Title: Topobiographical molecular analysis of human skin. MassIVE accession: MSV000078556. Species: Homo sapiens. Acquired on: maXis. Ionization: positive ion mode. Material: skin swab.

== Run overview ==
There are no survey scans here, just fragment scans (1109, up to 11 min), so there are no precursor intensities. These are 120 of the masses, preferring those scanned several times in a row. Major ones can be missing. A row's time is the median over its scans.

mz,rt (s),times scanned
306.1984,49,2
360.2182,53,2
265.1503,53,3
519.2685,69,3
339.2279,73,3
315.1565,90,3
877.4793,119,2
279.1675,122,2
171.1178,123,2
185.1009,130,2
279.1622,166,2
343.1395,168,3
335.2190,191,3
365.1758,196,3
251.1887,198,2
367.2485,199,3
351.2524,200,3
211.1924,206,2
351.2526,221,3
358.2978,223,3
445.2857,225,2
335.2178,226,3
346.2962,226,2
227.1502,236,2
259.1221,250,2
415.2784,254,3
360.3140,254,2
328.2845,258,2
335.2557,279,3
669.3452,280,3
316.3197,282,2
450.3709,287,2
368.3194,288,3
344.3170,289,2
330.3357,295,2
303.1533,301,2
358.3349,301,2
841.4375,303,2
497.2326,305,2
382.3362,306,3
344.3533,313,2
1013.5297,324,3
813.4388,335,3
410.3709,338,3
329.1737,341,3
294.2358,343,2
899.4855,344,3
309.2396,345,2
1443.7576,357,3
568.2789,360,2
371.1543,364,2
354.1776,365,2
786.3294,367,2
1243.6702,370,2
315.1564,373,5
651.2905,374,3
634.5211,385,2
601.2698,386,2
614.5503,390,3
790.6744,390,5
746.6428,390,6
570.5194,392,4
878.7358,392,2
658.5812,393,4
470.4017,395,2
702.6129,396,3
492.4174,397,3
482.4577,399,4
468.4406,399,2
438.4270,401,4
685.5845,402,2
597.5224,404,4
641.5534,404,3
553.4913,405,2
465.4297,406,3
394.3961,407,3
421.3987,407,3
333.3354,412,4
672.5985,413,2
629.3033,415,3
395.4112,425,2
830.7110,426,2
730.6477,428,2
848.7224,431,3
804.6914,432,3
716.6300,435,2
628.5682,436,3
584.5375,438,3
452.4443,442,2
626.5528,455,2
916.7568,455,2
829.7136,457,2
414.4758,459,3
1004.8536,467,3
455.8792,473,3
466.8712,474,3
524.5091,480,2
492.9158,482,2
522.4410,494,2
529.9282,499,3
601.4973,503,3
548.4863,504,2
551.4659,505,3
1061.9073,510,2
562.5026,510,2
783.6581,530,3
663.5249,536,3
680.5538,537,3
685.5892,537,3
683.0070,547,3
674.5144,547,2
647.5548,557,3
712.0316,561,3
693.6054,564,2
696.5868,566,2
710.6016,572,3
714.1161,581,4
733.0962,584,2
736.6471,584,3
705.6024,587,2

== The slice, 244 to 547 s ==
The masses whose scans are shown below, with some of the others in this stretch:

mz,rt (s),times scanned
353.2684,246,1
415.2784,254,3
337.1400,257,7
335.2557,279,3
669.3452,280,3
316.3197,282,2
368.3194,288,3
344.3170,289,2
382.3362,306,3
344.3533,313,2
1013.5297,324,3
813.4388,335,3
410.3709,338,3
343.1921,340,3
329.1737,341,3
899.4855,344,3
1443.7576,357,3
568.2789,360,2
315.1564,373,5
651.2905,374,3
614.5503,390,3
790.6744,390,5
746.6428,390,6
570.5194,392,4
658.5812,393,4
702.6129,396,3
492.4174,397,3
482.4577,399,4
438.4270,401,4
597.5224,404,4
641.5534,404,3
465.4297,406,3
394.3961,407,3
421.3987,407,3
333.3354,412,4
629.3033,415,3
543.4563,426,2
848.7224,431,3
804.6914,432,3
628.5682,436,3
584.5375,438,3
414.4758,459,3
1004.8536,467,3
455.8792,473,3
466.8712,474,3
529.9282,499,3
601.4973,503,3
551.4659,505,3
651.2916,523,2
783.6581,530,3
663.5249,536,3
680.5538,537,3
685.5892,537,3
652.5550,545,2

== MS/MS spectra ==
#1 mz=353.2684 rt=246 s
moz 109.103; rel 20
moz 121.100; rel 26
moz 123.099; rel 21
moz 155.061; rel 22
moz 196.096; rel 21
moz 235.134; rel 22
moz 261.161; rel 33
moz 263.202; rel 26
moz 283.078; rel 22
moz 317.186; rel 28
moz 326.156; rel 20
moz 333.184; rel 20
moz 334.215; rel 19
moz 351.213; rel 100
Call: Best ion formula, uncertain: C21H37O4+. This spectrum alone may not be enough to confirm it.

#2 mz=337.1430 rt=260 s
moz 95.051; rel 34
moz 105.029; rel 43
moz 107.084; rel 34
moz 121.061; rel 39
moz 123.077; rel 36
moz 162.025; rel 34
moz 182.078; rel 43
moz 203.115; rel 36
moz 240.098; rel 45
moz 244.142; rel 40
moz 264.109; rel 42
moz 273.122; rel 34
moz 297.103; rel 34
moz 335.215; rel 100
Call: Composition C19H22NaO4+; not identified further. This ion alone may not settle the call.

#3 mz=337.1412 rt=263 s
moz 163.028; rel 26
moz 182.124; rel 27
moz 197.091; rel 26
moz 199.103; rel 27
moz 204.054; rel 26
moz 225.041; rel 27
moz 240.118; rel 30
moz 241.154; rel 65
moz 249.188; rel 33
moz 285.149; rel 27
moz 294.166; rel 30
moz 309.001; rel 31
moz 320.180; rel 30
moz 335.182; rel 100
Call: Best ion formula, uncertain: C19H22NaO4+. This ion alone may not settle the call.

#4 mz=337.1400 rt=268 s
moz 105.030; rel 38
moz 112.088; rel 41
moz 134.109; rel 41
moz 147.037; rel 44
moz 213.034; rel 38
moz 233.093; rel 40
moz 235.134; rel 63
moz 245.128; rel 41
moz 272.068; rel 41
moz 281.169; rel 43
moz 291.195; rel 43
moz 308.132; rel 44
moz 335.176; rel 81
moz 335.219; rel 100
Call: Best ion formula, uncertain: C19H22NaO4+. This ion alone may not settle the call.

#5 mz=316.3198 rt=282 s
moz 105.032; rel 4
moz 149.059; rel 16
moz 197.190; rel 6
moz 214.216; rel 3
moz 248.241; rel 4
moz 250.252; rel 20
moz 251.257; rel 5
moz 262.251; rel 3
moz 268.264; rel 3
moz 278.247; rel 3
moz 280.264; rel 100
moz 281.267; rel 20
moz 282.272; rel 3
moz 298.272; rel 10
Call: Best ion formula, uncertain: C19H42NO2+. This scan alone may not settle the call. Much of the strong signal is not assigned to this ion.

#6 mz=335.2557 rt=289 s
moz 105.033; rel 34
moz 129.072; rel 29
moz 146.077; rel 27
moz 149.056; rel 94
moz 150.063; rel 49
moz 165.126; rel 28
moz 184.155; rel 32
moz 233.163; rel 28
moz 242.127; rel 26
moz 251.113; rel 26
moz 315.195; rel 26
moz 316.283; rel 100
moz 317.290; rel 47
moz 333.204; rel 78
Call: Best ion formula, uncertain: C19H36NaO3+. This ion alone may not settle the call.

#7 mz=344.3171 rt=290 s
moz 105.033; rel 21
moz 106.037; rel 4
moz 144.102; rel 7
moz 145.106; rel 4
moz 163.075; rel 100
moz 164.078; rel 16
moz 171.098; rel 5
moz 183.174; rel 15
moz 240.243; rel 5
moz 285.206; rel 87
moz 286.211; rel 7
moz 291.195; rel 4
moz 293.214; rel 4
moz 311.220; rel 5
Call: Best ion formula, uncertain: C20H42NO3+. This scan alone may not settle the call.

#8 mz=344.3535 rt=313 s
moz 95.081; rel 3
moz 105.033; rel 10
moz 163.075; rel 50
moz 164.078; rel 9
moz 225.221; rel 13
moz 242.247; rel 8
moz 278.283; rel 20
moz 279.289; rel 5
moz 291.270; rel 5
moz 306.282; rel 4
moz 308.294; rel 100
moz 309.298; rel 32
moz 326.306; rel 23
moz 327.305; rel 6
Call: Best ion formula, uncertain: C21H46NO2+. This scan alone may not settle the call. Much of the strong signal is not assigned to this ion.

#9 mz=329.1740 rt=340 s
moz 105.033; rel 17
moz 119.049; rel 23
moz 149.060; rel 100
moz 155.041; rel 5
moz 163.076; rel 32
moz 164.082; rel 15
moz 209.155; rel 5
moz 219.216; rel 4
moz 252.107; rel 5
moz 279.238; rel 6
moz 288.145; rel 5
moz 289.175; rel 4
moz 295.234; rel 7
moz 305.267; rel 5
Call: Best ion formula, uncertain: C20H25O4+. This scan alone may not settle the call.
Fragment ions: 209.155: C13H21O2+; 163.076: C10H11O2+; 149.060: C9H9O2+; 119.049: C8H7O+; 105.033: C7H5O+

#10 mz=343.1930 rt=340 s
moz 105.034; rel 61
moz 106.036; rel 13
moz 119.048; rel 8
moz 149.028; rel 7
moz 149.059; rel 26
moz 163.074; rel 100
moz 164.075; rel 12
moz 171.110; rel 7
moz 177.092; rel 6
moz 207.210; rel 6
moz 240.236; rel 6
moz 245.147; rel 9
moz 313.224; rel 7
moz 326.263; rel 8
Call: Best ion formula, uncertain: C21H27O4+. This scan alone may not settle the call.
Fragment ions: 177.092: C11H13O2+; 163.074: C10H11O2+; 149.059: C9H9O2+; 119.048: C8H7O+; 105.034: C7H5O+

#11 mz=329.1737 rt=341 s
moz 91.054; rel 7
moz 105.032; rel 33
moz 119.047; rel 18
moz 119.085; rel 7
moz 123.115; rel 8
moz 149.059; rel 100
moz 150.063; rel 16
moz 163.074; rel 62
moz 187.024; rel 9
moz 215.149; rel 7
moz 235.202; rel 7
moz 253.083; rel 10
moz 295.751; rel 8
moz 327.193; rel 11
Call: Best ion formula, uncertain: C20H25O4+.
Fragment ions: 163.074: C10H11O2+; 149.059: C9H9O2+; 123.115: C9H15+; 119.085: C9H11+; 119.047: C8H7O+; 105.032: C7H5O+; 91.054: C7H7+

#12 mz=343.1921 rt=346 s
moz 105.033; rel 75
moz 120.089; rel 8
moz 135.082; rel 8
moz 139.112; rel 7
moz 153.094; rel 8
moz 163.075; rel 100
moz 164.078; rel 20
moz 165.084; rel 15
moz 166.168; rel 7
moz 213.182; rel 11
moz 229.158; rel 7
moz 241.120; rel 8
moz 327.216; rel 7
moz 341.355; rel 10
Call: Best ion formula, uncertain: C21H27O4+. This scan alone may not settle the call.
Fragment ions: 241.120: C16H17O2+; 229.158: C16H21O+; 163.075: C10H11O2+; 139.112: C9H15O+; 105.033: C7H5O+

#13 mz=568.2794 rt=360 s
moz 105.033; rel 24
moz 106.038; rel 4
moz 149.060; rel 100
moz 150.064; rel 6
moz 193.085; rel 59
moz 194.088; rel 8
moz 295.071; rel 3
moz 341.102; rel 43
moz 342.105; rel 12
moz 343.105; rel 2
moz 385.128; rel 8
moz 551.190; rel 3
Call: Best ion formula, uncertain: C28H42NO11+.
Fragment ions: 341.102: C12H21O11+; 193.085: C11H13O3+; 149.060: C9H9O2+; 105.033: C7H5O+

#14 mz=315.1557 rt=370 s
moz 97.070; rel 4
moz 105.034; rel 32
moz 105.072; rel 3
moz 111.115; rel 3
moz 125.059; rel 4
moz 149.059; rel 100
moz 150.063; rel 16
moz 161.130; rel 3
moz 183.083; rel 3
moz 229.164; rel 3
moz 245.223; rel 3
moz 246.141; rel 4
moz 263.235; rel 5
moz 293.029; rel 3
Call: Best ion formula, uncertain: C19H23O4+.
Fragment ions: 149.059: C9H9O2+; 105.034: C7H5O+

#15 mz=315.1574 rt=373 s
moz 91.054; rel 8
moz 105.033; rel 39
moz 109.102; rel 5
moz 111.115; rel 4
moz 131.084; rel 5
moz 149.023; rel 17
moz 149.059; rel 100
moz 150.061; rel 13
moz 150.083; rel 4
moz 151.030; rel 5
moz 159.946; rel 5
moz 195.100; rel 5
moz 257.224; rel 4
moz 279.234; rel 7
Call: Best ion formula, uncertain: C17H24NaO4+.
Fragment ions: 149.059: C9H9O2+; 149.023: C8H5O3+; 131.084: C10H11+; 111.115: C8H15+; 109.102: C8H13+; 105.033: C7H5O+; 91.054: C7H7+
Ranked candidates for C17H24O4 [M+Na]+: 2-octanoyloxyethyl benzoate, CCCCCCCC(=O)OCCOC(=O)c1ccccc1, p=0.19; 2-(2-ethylhexanoyloxy)ethyl benzoate, CCCCC(CC)C(=O)OCCOC(=O)c1ccccc1, p=0.05; other, p=0.76

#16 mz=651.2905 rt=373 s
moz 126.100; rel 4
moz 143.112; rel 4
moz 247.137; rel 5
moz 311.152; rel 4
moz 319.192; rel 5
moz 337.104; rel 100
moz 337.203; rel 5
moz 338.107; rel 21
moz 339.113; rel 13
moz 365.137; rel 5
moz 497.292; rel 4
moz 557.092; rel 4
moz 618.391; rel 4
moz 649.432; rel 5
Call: Best ion formula, uncertain: C38H44NaO8+. This ion alone may not settle the call.
Fragment ions: 337.203: C19H29O5+; 319.192: C19H27O4+

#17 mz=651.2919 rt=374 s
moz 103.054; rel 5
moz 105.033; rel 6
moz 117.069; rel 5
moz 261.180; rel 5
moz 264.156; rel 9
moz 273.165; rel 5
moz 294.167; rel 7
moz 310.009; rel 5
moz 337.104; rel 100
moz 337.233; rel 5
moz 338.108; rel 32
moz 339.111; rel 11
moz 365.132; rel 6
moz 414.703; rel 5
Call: Best ion formula, uncertain: C38H44NaO8+. This ion alone may not settle the call.
Fragment ions: 261.180: C15H26NaO2+; 117.069: C9H9+; 105.033: C7H5O+; 103.054: C8H7+

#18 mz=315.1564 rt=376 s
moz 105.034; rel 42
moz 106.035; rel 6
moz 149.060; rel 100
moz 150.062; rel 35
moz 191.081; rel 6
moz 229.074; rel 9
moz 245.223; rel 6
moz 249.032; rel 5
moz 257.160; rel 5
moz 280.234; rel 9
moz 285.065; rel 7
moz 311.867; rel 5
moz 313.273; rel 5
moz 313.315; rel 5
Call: Best ion formula, uncertain: C19H23O4+. This scan alone may not settle the call.
Fragment ions: 149.060: C9H9O2+; 105.034: C7H5O+

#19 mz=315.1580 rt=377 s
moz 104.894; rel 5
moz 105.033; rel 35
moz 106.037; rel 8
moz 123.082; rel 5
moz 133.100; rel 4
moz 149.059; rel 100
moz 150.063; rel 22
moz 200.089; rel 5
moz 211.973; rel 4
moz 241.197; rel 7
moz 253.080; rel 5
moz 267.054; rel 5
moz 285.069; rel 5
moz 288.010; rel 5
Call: Best ion formula, uncertain: C19H23O4+. This scan alone may not settle the call.
Fragment ions: 149.059: C9H9O2+; 133.100: C10H13+; 105.033: C7H5O+

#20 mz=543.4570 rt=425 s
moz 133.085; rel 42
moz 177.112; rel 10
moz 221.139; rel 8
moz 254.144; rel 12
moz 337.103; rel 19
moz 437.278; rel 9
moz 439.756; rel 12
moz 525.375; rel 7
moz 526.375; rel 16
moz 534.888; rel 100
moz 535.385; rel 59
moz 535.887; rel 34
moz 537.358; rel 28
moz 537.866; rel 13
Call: Best ion formula, uncertain: C27H63N2O8+. This ion alone may not settle the call.

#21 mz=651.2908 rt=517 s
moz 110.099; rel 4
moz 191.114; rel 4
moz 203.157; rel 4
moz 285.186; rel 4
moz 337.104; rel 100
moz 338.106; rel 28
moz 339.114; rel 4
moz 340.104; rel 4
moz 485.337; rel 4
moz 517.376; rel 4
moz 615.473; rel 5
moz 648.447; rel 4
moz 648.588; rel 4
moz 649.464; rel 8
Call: Best ion formula, uncertain: C38H44NaO8+. This ion alone may not settle the call.
Fragment ions: 285.186: C19H25O2+

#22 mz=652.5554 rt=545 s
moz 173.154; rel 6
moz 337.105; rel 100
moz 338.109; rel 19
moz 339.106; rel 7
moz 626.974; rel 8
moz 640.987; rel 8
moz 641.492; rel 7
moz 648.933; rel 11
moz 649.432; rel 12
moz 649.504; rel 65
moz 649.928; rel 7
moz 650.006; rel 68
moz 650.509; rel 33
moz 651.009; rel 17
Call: Best ion formula, uncertain: C39H74NO6+. This ion alone may not settle the call.

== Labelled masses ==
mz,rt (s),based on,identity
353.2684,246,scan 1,tentatively C21H37O4+
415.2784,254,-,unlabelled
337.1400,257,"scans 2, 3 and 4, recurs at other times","probably C19H22NaO4+ (perhaps background, or a peak's tail)"
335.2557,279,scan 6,tentatively C19H36NaO3+
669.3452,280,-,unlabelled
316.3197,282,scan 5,tentatively C19H42NO2+ (the spectrum may be mixed)
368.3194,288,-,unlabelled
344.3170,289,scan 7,tentatively C20H42NO3+
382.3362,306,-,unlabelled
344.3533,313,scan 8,tentatively C21H46NO2+ (the spectrum may be mixed)
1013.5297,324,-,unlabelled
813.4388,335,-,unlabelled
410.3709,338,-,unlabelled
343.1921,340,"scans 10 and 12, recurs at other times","tentatively C21H27O4+ (perhaps background, or a peak's tail)"
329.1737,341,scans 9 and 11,tentatively C20H25O4+
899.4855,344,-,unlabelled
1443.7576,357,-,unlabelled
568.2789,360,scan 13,tentatively C28H42NO11+
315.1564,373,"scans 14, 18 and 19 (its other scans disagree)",tentatively C19H23O4+
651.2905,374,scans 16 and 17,tentatively C38H44NaO8+
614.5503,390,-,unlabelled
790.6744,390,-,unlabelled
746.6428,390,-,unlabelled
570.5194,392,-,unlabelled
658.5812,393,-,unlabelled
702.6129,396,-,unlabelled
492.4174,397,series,"likely an ethoxylated polymer, in a series 44.026 Da apart in neutral mass"
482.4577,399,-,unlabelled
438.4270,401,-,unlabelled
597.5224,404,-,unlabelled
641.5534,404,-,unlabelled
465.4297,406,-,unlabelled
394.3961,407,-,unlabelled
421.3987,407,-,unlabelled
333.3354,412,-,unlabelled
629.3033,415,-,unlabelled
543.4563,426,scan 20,tentatively C27H63N2O8+
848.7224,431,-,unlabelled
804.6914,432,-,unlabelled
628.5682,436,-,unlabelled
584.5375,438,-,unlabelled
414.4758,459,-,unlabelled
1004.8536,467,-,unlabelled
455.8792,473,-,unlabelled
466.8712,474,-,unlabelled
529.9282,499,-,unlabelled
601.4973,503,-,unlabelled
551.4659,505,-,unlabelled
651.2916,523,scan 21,tentatively C38H44NaO8+
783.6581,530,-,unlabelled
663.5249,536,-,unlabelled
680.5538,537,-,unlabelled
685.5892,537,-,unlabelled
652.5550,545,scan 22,tentatively C39H74NO6+